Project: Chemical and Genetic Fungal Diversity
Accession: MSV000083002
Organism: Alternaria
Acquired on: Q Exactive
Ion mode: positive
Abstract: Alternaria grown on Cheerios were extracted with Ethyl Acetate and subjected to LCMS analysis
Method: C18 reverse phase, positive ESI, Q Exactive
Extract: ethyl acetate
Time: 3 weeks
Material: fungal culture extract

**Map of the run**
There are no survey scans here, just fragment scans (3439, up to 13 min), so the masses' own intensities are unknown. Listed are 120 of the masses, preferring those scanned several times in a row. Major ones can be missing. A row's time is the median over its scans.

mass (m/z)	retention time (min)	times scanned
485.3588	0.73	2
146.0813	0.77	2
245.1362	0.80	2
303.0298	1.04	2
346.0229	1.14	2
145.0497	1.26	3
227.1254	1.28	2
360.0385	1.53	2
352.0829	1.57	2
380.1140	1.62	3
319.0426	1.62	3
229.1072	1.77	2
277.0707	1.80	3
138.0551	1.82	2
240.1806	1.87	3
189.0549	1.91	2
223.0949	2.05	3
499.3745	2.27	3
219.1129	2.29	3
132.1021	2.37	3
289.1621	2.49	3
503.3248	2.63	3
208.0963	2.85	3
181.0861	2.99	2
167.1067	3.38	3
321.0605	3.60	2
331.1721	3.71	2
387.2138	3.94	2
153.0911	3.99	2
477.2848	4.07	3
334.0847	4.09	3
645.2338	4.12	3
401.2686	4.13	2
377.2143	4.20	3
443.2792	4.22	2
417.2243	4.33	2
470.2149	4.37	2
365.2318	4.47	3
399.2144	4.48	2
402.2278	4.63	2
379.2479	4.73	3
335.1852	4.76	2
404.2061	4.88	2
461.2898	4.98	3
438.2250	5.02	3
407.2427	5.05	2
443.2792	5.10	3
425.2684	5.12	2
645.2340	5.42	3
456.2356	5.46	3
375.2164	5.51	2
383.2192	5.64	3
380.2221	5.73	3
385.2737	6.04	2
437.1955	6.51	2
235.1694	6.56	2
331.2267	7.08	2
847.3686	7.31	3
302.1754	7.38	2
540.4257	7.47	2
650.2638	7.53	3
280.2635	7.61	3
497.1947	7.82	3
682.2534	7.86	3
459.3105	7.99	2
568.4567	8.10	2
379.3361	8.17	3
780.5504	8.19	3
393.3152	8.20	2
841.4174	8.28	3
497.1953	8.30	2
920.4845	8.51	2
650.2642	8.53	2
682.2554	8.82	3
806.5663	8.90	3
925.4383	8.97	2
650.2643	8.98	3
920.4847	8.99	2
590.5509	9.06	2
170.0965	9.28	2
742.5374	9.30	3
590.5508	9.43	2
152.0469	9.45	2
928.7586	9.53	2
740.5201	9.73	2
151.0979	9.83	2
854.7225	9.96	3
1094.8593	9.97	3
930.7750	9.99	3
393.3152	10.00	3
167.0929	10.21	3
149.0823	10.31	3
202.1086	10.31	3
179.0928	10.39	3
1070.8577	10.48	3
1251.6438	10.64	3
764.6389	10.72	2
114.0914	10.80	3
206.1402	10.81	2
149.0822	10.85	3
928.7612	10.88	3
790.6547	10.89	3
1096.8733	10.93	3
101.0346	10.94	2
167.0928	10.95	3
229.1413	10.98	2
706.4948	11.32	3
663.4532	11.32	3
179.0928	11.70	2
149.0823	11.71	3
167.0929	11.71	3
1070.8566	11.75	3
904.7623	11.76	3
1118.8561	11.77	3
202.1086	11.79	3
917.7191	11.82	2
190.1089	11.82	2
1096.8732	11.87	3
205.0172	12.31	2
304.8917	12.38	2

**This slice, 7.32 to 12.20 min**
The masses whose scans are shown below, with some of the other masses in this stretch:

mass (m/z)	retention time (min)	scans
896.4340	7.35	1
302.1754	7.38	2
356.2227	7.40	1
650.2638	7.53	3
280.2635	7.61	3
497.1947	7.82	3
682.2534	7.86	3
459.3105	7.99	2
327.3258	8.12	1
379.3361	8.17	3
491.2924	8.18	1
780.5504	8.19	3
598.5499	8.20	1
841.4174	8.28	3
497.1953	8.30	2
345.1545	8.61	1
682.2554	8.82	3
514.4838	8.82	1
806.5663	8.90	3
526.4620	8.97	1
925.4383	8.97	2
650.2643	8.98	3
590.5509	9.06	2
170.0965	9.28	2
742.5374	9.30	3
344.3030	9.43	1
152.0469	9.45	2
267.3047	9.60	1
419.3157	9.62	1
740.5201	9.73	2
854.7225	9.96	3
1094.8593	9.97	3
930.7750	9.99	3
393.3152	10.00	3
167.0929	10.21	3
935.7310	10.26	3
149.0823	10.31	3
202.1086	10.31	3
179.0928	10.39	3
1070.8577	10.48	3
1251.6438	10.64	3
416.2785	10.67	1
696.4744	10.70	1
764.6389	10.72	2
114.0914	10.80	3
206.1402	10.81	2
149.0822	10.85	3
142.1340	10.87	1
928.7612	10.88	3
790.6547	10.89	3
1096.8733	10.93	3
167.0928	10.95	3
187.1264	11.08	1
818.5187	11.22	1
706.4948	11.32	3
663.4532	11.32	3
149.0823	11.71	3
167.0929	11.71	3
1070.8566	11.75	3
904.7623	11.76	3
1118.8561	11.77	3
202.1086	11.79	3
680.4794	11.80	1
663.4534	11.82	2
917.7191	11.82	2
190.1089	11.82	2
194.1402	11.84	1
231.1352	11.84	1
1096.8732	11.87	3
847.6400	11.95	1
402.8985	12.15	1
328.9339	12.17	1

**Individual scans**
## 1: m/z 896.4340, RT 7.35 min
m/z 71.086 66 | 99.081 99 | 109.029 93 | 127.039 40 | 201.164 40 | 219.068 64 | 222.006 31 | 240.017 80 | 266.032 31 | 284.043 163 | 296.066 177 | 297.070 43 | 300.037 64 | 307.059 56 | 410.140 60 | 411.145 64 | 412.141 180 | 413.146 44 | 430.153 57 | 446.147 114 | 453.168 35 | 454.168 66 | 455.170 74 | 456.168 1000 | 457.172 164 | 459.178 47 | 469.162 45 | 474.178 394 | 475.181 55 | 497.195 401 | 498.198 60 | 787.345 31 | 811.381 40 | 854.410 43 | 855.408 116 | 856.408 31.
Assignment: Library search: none. No confident formula. Small ions: 109.029 C6H5O2+, 99.081 C6H11O+, 71.086 C5H11+.

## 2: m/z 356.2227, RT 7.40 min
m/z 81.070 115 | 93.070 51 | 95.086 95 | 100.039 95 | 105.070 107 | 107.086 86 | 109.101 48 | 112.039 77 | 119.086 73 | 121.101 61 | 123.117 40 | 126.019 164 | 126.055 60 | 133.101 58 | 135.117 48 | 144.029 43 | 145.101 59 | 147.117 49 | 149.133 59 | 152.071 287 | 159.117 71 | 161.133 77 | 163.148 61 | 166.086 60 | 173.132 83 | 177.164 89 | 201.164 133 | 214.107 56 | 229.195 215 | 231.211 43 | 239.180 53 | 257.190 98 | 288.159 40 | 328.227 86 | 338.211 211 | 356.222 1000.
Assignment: Tentative composition C22H30NO3+. (p = 0.76).
Annotated peaks: 81.070 C6H9+; 93.070 C7H9+; 95.086 C7H11+; 100.039 C4H6NO2+; 105.070 C8H9+; 107.086 C8H11+; 109.101 C8H13+; 112.039 C5H6NO2+; 119.086 C9H11+; 121.101 C9H13+; 123.117 C9H15+; 126.019 C5H4NO3+; 126.055 C6H8NO2+; 133.101 C10H13+; 135.117 C10H15+; 145.101 C11H13+; 147.117 C11H15+; 149.133 C11H17+; 152.071 C8H10NO2+; 159.117 C12H15+; 161.133 C12H17+; 163.148 C12H19+; 166.086 C9H12NO2+; 173.132 C13H17+; 177.164 C13H21+; 201.164 C15H21+; 229.195 C17H25+; 231.211 C17H27+; 239.180 C18H23+; 257.190 C18H25O+ loss of C4H5NO2; 288.159 C17H22NO3+ loss of C5H8; 328.227 C21H30NO2+ loss of CO; 338.211 C22H28NO2+ loss of H2O; 356.222 C22H30NO3+ (precursor)

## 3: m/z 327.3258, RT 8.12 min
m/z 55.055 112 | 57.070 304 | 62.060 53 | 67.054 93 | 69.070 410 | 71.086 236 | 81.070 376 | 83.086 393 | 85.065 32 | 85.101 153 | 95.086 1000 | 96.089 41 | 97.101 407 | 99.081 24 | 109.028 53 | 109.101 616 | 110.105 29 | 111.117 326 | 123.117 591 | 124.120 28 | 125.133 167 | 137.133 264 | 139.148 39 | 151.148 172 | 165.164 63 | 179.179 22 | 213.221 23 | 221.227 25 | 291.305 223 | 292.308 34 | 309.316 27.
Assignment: Ion C21H43O2+, likely [M+H]+ of C21H42O2; structure open. (p = 0.90).
Annotated peaks: 55.055 C4H7+; 57.070 C4H9+; 67.054 C5H7+; 69.070 C5H9+; 71.086 C5H11+; 81.070 C6H9+; 83.086 C6H11+; 85.101 C6H13+; 95.086 C7H11+; 97.101 C7H13+; 109.101 C8H13+; 111.117 C8H15+; 123.117 C9H15+; 125.133 C9H17+; 137.133 C10H17+; 151.148 C11H19+; 165.164 C12H21+; 291.305 C21H39+ loss of 2 H2O

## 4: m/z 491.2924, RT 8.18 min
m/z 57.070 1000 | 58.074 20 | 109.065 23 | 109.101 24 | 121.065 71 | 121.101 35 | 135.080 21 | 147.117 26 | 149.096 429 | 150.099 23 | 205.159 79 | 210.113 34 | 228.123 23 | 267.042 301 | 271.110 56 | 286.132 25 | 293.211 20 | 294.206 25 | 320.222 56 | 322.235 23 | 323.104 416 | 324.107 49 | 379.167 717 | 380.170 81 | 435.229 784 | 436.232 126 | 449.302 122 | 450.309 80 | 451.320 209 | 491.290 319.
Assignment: Ion C28H44O5P+, likely [M+H]+ of C28H43O5P; structure open. (p = 0.95).
Annotated peaks: 57.070 C4H9+; 121.065 C8H9O+; 149.096 C10H13O+; 205.159 C14H21O+; 267.042 C12H12O5P+; 271.110 C13H20O4P+; 323.104 C16H20O5P+; 379.167 C20H28O5P+; 435.229 C24H36O5P+ loss of C4H8; 491.290 C28H44O5P+ (precursor)

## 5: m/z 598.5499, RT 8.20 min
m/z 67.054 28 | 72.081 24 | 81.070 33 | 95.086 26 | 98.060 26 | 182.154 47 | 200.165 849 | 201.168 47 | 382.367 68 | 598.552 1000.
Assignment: Tentative composition C35H72N3O4+. (p = 0.50).
Annotated peaks: 182.154 C11H20NO+; 200.165 C11H22NO2+; 382.367 C24H48NO2+; 598.552 C35H72N3O4+ (precursor)

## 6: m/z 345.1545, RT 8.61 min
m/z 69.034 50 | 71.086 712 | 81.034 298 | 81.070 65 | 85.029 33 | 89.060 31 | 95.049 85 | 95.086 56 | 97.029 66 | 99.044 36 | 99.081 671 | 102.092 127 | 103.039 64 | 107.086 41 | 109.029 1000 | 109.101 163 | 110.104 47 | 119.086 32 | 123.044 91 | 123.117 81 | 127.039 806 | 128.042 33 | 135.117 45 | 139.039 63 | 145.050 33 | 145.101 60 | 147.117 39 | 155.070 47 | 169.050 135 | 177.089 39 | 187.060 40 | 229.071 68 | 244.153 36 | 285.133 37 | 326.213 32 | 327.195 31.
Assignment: Tentative composition C16H25O8+. (p = 0.88).
Annotated peaks: 69.034 C4H5O+; 71.086 C5H11+; 81.034 C5H5O+; 81.070 C6H9+; 95.049 C6H7O+; 95.086 C7H11+; 97.029 C5H5O2+; 99.081 C6H11O+; 103.039 C4H7O3+; 107.086 C8H11+; 109.029 C6H5O2+; 109.101 C8H13+; 123.044 C7H7O2+; 123.117 C9H15+; 127.039 C6H7O3+; 135.117 C10H15+; 139.039 C7H7O3+; 145.101 C11H13+; 155.070 C8H11O3+; 169.050 C8H9O4+; 187.060 C8H11O5+; 229.071 C10H13O6+

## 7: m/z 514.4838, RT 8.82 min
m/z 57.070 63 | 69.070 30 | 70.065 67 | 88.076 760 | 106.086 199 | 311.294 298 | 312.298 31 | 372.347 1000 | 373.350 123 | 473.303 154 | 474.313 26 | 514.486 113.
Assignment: The ion is best explained as C31H64NO4+.
Annotated peaks: 57.070 C4H9+; 311.294 C20H39O2+; 372.347 C22H46NO3+; 514.486 C31H64NO4+ (precursor)

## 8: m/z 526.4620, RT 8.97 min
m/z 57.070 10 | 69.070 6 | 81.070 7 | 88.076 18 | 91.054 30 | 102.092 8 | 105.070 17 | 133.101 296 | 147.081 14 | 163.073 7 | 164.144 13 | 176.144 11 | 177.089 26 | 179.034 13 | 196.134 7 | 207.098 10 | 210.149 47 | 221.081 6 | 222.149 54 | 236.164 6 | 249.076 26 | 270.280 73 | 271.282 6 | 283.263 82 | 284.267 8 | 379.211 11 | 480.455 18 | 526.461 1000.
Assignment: Tentative composition C35H60NO2+. (p = 0.51).
Annotated peaks: 88.076 C4H10NO+; 91.054 C7H7+; 105.070 C8H9+; 133.101 C10H13+; 147.081 C10H11O+; 164.144 C11H18N+; 210.149 C12H20NO2+; 222.149 C13H20NO2+; 270.280 C17H36NO+; 283.263 C18H35O2+; 480.455 C34H58N+ loss of CH2O2; 526.461 C35H60NO2+ (precursor)

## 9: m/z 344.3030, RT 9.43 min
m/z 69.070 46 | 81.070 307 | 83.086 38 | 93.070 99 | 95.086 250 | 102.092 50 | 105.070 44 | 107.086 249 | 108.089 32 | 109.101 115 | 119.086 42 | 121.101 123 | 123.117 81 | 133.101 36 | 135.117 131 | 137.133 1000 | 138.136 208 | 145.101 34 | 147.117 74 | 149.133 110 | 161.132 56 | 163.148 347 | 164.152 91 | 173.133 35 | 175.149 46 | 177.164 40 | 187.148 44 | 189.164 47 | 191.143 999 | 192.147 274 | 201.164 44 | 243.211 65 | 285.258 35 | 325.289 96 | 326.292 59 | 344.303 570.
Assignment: Tentative composition C24H39O+. What was isolated is the M+1 isotope of that ion. (p = 0.73)

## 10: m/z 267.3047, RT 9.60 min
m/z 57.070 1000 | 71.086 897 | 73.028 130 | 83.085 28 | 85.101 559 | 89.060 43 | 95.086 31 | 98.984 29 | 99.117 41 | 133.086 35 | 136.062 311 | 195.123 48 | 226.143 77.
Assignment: The ion is C19H39+. (p = 0.95).
Annotated peaks: 57.070 C4H9+; 71.086 C5H11+; 85.101 C6H13+; 99.117 C7H15+

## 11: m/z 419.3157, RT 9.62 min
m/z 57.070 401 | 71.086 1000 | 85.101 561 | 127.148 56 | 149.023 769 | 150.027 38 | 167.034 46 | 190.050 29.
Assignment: The ion is C26H43O4+. (p = 1.00). Likely class: Benzene and substituted derivatives.
Annotated peaks: 57.070 C4H9+; 71.086 C5H11+; 85.101 C6H13+; 127.148 C9H19+; 149.023 C8H5O3+; 167.034 C8H7O4+

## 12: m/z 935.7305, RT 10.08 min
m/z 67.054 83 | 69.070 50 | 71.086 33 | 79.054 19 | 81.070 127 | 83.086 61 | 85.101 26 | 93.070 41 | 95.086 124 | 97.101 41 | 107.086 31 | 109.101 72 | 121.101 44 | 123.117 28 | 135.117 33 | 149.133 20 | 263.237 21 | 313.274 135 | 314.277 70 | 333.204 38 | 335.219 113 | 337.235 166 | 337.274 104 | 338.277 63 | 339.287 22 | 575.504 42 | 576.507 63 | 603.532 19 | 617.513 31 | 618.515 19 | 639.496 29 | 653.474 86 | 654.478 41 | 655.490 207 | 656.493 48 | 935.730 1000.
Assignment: Ion C57H100NaO8+, likely [M+Na]+ of C57H100O8; structure open. This scan alone may not settle the call. (p = 0.88).
Annotated peaks: 67.054 C5H7+; 69.070 C5H9+; 71.086 C5H11+; 79.054 C6H7+; 81.070 C6H9+; 83.086 C6H11+; 85.101 C6H13+; 93.070 C7H9+; 95.086 C7H11+; 97.101 C7H13+; 107.086 C8H11+; 109.101 C8H13+; 121.101 C9H13+; 123.117 C9H15+; 135.117 C10H15+; 149.133 C11H17+; 263.237 C18H31O+; 313.274 C19H37O3+; 333.204 C18H30NaO4+; 335.219 C18H32NaO4+; 337.235 C18H34NaO4+; 337.274 C21H37O3+; 339.287 C19H40NaO3+; 575.504 C37H67O4+; 603.532 C37H72NaO4+; 639.496 C39H68NaO5+; 653.474 C39H66NaO6+; 655.490 C39H68NaO6+; 935.730 C57H100NaO8+ (precursor)

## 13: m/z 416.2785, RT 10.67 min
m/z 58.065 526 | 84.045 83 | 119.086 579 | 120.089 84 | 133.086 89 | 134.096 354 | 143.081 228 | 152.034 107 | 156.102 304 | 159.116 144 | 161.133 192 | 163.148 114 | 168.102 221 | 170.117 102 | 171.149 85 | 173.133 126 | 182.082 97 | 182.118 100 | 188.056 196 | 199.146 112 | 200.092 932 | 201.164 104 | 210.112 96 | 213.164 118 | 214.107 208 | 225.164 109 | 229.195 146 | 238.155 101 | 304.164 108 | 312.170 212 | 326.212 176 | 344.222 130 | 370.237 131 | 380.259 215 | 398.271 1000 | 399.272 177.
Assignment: Ion C25H38NO4+, likely [M+H]+ of C25H37NO4; structure open. (p = 0.95).
Chance of each structure for C25H37NO4 [M+H]+: 27% CC1CC(C)C2C(C=CC(C3(C)OC3C)C2C(=O)C2=C(O)C(C(C)C)N(C)C2=O)C1; 73% not listed
Annotated peaks: 58.065 C3H8N+; 84.045 C4H6NO+; 119.086 C9H11+; 134.096 C9H12N+; 152.034 C7H6NO3+; 156.102 C8H14NO2+; 159.116 C12H15+; 161.133 C12H17+; 163.148 C12H19+; 168.102 C9H14NO2+; 170.117 C9H16NO2+; 173.133 C13H17+; 182.082 C9H12NO3+; 182.118 C10H16NO2+; 200.092 C9H14NO4+; 201.164 C15H21+; 210.112 C11H16NO3+; 213.164 C16H21+; 214.107 C10H16NO4+; 225.164 C17H21+; 229.195 C17H25+; 326.212 C21H28NO2+ loss of C4H10O2; 344.222 C21H30NO3+ loss of C4H8O; 370.237 C23H32NO3+ loss of C2H6O; 380.259 C25H34NO2+ loss of 2 H2O

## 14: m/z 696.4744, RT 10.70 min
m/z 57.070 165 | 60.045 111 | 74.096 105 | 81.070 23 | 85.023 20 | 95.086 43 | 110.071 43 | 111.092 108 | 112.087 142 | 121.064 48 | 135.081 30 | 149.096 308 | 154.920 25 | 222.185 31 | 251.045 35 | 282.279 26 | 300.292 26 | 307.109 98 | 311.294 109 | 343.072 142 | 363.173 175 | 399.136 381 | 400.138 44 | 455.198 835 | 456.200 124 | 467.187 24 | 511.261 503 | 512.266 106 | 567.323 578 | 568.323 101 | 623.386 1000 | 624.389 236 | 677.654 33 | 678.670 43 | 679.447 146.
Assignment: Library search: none. Candidate ion formulas, none certain: C44H62N3O4+ 0.08. Neutral losses: NH3 to 679.447. Small ions: 149.096 C10H13O+, 112.087 C5H10N3+, 111.092 C6H11N2+, 74.096 C4H12N+, 60.045 C2H6NO+, 57.070 C4H9+.

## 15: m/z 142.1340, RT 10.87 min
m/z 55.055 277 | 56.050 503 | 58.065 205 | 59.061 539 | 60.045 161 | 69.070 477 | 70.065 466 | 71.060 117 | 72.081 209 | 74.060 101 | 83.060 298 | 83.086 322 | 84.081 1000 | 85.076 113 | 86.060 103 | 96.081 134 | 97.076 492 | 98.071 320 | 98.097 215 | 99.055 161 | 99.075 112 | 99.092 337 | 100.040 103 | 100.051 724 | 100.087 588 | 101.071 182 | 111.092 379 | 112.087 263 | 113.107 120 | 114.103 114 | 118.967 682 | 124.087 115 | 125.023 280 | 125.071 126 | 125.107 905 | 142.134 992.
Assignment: The ion is C7H16N3+. (p = 0.96).
Annotated peaks: 55.055 C4H7+ loss of C3H9N3; 56.050 C3H6N+ loss of C4H10N2; 58.065 C3H8N+ loss of C4H8N2; 59.061 C2H7N2+ loss of C5H9N; 69.070 C5H9+ loss of C2H7N3; 70.065 C4H8N+ loss of C3H8N2; 71.060 C3H7N2+ loss of C4H9N; 72.081 C4H10N+ loss of C3H6N2; 83.060 C4H7N2+ loss of C3H9N; 83.086 C6H11+ loss of CH5N3; 84.081 C5H10N+ loss of C2H6N2; 85.076 C4H9N2+ loss of C3H7N; 96.081 C6H10N+ loss of CH6N2; 97.076 C5H9N2+ loss of C2H7N; 98.071 C4H8N3+ loss of C3H8; 98.097 C6H12N+ loss of CH4N2; 99.092 C5H11N2+ loss of C2H5N; 100.087 C4H10N3+ loss of C3H6; 111.092 C6H11N2+ loss of CH5N; 112.087 C5H10N3+ loss of C2H6; 113.107 C6H13N2+ loss of CH3N; 114.103 C5H12N3+ loss of C2H4; 125.107 C7H13N2+ loss of NH3; 142.134 C7H16N3+ (precursor)

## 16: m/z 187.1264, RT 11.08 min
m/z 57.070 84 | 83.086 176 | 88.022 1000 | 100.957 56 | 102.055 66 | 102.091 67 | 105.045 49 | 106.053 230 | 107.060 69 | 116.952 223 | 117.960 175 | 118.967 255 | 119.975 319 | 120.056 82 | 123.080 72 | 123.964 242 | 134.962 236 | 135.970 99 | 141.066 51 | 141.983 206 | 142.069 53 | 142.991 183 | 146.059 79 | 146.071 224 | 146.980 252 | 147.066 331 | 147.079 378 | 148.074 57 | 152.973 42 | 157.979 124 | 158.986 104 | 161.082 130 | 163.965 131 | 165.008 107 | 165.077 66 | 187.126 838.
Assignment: Tentative composition C9H19N2S+. The call may need more than this one scan. Some main peaks are unassigned, so the spectrum may be mixed.

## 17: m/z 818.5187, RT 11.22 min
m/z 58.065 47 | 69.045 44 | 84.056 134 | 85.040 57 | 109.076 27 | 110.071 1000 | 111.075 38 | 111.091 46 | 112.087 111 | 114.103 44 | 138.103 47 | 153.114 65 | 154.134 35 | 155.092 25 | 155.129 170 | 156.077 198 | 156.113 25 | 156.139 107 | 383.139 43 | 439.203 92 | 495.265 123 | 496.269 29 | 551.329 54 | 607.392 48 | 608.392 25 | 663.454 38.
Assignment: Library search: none. No confident formula. Small ions: 156.077 C6H10N3O2+, 155.129 C7H15N4+, 153.114 C7H13N4+, 112.087 C5H10N3+, 110.071 C5H8N3+, 85.040 C3H5N2O+, 84.056 C3H6N3+. Possible markers: 110.071 (histidine immonium).

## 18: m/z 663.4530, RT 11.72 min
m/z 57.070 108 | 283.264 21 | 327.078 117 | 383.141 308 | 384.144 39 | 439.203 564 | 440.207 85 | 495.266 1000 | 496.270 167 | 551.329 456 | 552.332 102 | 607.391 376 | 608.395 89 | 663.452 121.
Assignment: [M+H]+ of Tris(2,4-di-tert-butylphenyl)phosphate (C42H63O4P); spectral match. CC(C)(C)c1ccc(OP(=O)(Oc2ccc(C(C)(C)C)cc2C(C)(C)C)Oc2ccc(C(C)(C)C)cc2C(C)(C)C)c(C(C)(C)C)c1. Belongs to Organic phosphoric acids and derivatives.
Annotated peaks: 327.078 C18H16O4P+; 383.141 C22H24O4P+; 439.203 C26H32O4P+; 495.266 C30H40O4P+; 551.329 C34H48O4P+; 607.391 C38H56O4P+ loss of C4H8; 663.452 C42H64O4P+ (precursor)

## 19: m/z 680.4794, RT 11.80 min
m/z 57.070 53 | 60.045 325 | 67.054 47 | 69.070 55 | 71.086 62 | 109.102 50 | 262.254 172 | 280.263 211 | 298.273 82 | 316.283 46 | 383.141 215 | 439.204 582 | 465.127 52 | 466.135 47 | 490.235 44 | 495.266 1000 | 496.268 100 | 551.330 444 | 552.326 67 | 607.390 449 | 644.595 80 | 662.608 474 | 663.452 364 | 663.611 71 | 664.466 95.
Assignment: Elutes with scan 18, and the two masses fit one molecule, C42H63O4P, as [M+H]+ there and [M+NH4]+ here. So this ion is probably C42H67NO4P+.
Annotated peaks: 57.070 C4H9+; 67.054 C5H7+; 69.070 C5H9+; 71.086 C5H11+; 109.102 C8H13+; 262.254 C18H32N+; 280.263 C18H34NO+; 383.141 C22H24O4P+; 439.204 C26H32O4P+; 495.266 C30H40O4P+; 551.330 C34H48O4P+; 552.326 C33H47NO4P+; 607.390 C38H56O4P+ loss of C4H11N; 663.452 C42H64O4P+ loss of NH3

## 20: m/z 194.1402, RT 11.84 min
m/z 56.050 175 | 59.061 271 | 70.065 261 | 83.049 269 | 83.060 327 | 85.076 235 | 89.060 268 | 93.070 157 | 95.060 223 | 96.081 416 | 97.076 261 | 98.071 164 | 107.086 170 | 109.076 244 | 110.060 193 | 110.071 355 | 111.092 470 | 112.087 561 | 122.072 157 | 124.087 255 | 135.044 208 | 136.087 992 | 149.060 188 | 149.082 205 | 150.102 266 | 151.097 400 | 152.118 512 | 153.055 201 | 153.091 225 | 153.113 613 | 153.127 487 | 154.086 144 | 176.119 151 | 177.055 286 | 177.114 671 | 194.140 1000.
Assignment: Tentative composition C9H16N5+. (p = 0.88).
Annotated peaks: 56.050 C3H6N+; 59.061 C2H7N2+; 70.065 C4H8N+; 83.060 C4H7N2+; 85.076 C4H9N2+; 95.060 C5H7N2+ loss of C4H9N3; 96.081 C6H10N+ loss of C3H6N4; 97.076 C5H9N2+ loss of C4H7N3; 98.071 C4H8N3+ loss of C5H8N2; 109.076 C6H9N2+ loss of C3H7N3; 110.071 C5H8N3+ loss of C4H8N2; 111.092 C6H11N2+ loss of C3H5N3; 112.087 C5H10N3+ loss of C4H6N2; 122.072 C6H8N3+ loss of C3H8N2; 124.087 C6H10N3+ loss of C3H6N2; 136.087 C7H10N3+ loss of C2H6N2; 149.082 C7H9N4+ loss of C2H7N; 150.102 C8H12N3+ loss of CH4N2; 151.097 C7H11N4+ loss of C2H5N; 152.118 C8H14N3+ loss of CH2N2; 153.113 C7H13N4+ loss of C2H3N; 194.140 C9H16N5+ (precursor)

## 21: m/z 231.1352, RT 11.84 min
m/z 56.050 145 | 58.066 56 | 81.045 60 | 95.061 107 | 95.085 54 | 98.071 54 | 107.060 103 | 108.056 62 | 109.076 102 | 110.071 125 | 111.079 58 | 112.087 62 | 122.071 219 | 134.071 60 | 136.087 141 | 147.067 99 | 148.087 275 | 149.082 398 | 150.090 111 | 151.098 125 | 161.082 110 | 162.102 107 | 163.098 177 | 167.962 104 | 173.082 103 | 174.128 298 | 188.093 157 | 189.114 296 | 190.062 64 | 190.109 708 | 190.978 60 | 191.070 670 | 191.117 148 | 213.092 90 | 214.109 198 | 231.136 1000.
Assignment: Tentative composition C11H15N6+. (p = 0.57).
Annotated peaks: 56.050 C3H6N+; 58.066 C3H8N+; 81.045 C4H5N2+; 95.061 C5H7N2+; 95.085 C7H11+; 98.071 C4H8N3+; 107.060 C6H7N2+; 108.056 C5H6N3+; 109.076 C6H9N2+; 110.071 C5H8N3+; 112.087 C5H10N3+; 122.071 C6H8N3+; 134.071 C7H8N3+ loss of C4H7N3; 136.087 C7H10N3+ loss of C4H5N3; 147.067 C7H7N4+ loss of C4H8N2; 148.087 C8H10N3+ loss of C3H5N3; 149.082 C7H9N4+ loss of C4H6N2; 150.090 C7H10N4+•; 151.098 C7H11N4+ loss of C4H4N2; 161.082 C8H9N4+ loss of C3H6N2; 162.102 C9H12N3+ loss of C2H3N3; 163.098 C8H11N4+ loss of C3H4N2; 173.082 C9H9N4+ loss of C2H6N2; 188.093 C9H10N5+ loss of C2H5N; 189.114 C10H13N4+ loss of CH2N2; 190.109 C9H12N5+ loss of C2H3N; 191.117 C9H13N5+•; 214.109 C11H12N5+ loss of NH3; 231.136 C11H15N6+ (precursor)

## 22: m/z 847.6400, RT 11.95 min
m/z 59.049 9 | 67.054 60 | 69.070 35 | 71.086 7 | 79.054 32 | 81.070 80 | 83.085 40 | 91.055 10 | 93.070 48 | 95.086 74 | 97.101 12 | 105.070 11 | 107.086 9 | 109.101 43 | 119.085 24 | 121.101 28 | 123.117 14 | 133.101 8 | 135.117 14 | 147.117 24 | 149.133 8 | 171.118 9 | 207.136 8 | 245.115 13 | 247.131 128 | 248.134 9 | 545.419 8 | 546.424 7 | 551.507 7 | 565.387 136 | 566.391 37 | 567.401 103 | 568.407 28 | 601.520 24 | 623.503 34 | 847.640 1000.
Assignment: Tentative composition C52H88NaO7+. Another ion of the same compound would help confirm this. (p = 0.62).
Annotated peaks: 59.049 C3H7O+; 67.054 C5H7+; 69.070 C5H9+; 71.086 C5H11+; 79.054 C6H7+; 81.070 C6H9+; 83.085 C6H11+; 91.055 C7H7+; 93.070 C7H9+; 95.086 C7H11+; 97.101 C7H13+; 105.070 C8H9+; 107.086 C8H11+; 109.101 C8H13+; 119.085 C9H11+; 121.101 C9H13+; 123.117 C9H15+; 133.101 C10H13+; 135.117 C10H15+; 147.117 C11H15+; 149.133 C11H17+; 171.118 C13H15+; 207.136 C11H20NaO2+; 245.115 C13H18NaO3+; 247.131 C13H20NaO3+; 565.387 C34H54NaO5+; 567.401 C34H56NaO5+; 601.520 C39H69O4+; 847.640 C52H88NaO7+ (precursor)

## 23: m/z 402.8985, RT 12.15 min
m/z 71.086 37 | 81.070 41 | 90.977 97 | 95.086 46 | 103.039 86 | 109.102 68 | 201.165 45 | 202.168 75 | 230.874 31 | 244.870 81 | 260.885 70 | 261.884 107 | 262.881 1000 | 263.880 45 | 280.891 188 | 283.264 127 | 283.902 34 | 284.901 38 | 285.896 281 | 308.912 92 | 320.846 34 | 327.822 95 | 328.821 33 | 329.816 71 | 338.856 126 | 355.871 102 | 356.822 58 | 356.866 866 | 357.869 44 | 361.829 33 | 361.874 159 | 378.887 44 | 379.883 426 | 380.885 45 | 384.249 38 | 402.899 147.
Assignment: Likely inorganic or metal-containing ion. (p = 0.65)

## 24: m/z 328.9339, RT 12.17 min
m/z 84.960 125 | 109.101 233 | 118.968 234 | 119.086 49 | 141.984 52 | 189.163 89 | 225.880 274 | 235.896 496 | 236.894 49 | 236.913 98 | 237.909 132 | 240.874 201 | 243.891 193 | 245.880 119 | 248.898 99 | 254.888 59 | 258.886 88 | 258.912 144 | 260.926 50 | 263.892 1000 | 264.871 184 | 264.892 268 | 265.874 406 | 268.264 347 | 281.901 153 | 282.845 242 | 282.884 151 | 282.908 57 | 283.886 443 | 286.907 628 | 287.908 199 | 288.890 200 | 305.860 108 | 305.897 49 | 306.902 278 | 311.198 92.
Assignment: Likely inorganic or metal-containing ion. (p = 0.80)

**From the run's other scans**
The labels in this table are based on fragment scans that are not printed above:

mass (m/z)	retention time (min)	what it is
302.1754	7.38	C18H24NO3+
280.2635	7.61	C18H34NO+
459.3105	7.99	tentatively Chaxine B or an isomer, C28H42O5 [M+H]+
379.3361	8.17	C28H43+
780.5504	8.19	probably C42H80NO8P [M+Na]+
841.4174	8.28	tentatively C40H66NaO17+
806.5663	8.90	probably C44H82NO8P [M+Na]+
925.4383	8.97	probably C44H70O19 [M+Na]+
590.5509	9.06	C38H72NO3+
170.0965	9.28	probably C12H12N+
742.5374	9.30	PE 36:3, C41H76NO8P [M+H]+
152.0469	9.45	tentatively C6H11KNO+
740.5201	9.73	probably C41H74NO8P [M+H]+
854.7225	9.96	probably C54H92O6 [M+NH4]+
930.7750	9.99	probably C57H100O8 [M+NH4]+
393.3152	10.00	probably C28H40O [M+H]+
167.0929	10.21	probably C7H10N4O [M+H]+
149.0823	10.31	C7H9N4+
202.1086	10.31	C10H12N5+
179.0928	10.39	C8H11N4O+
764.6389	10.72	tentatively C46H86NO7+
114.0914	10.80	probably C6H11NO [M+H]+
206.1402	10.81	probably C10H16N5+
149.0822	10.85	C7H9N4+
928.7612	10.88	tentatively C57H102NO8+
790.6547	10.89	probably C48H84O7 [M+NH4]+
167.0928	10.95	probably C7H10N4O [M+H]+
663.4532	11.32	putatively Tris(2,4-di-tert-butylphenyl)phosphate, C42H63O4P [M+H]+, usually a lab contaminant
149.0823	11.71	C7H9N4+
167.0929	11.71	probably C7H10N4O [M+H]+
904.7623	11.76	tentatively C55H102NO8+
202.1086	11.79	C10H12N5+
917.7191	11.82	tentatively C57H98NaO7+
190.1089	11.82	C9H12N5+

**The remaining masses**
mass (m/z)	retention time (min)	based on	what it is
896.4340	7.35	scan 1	not assigned
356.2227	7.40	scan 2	tentatively C22H30NO3+
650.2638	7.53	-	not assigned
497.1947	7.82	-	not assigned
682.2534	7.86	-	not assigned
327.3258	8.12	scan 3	probably C21H42O2 [M+H]+
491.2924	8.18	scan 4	probably C28H43O5P [M+H]+
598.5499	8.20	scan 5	tentatively C35H72N3O4+
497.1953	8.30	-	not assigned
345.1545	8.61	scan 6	tentatively C16H25O8+
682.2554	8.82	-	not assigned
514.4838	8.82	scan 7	C31H64NO4+
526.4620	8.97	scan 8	tentatively C35H60NO2+
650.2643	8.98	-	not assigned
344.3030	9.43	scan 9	perhaps an isotope peak of C24H39O+
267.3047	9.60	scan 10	C19H39+
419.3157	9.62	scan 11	C26H43O4+
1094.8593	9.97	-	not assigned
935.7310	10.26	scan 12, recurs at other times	probably C57H100O8 [M+Na]+ (perhaps background, or a peak's tail)
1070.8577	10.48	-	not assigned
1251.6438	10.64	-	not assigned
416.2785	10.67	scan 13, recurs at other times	probably C25H37NO4 [M+H]+ (perhaps background, or a peak's tail)
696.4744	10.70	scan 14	not assigned
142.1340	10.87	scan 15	C7H16N3+
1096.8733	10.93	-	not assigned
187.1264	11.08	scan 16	tentatively C9H19N2S+ (the spectrum may be mixed)
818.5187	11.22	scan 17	not assigned
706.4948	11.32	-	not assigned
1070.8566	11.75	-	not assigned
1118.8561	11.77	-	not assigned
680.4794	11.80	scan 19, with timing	probably [M+NH4]+ of the molecule that gives 663.4534 (putatively Tris(2,4-di-tert-butylphenyl)phosphate), usually a lab contaminant
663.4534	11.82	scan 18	putatively Tris(2,4-di-tert-butylphenyl)phosphate, C42H63O4P [M+H]+, usually a lab contaminant
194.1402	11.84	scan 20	tentatively C9H16N5+
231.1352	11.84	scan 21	tentatively C11H15N6+
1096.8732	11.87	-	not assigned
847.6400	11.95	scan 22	tentatively C52H88NaO7+
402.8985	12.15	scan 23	probably an inorganic or metal-containing ion
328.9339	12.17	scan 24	probably an inorganic or metal-containing ion

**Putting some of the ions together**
- At 11.82 min, 2 masses probably come from one molecule, putatively Tris(2,4-di-tert-butylphenyl)phosphate (C42H63O4P), usually a lab contaminant: 663.4534 [M+H]+ and 680.4794 [M+NH4]+.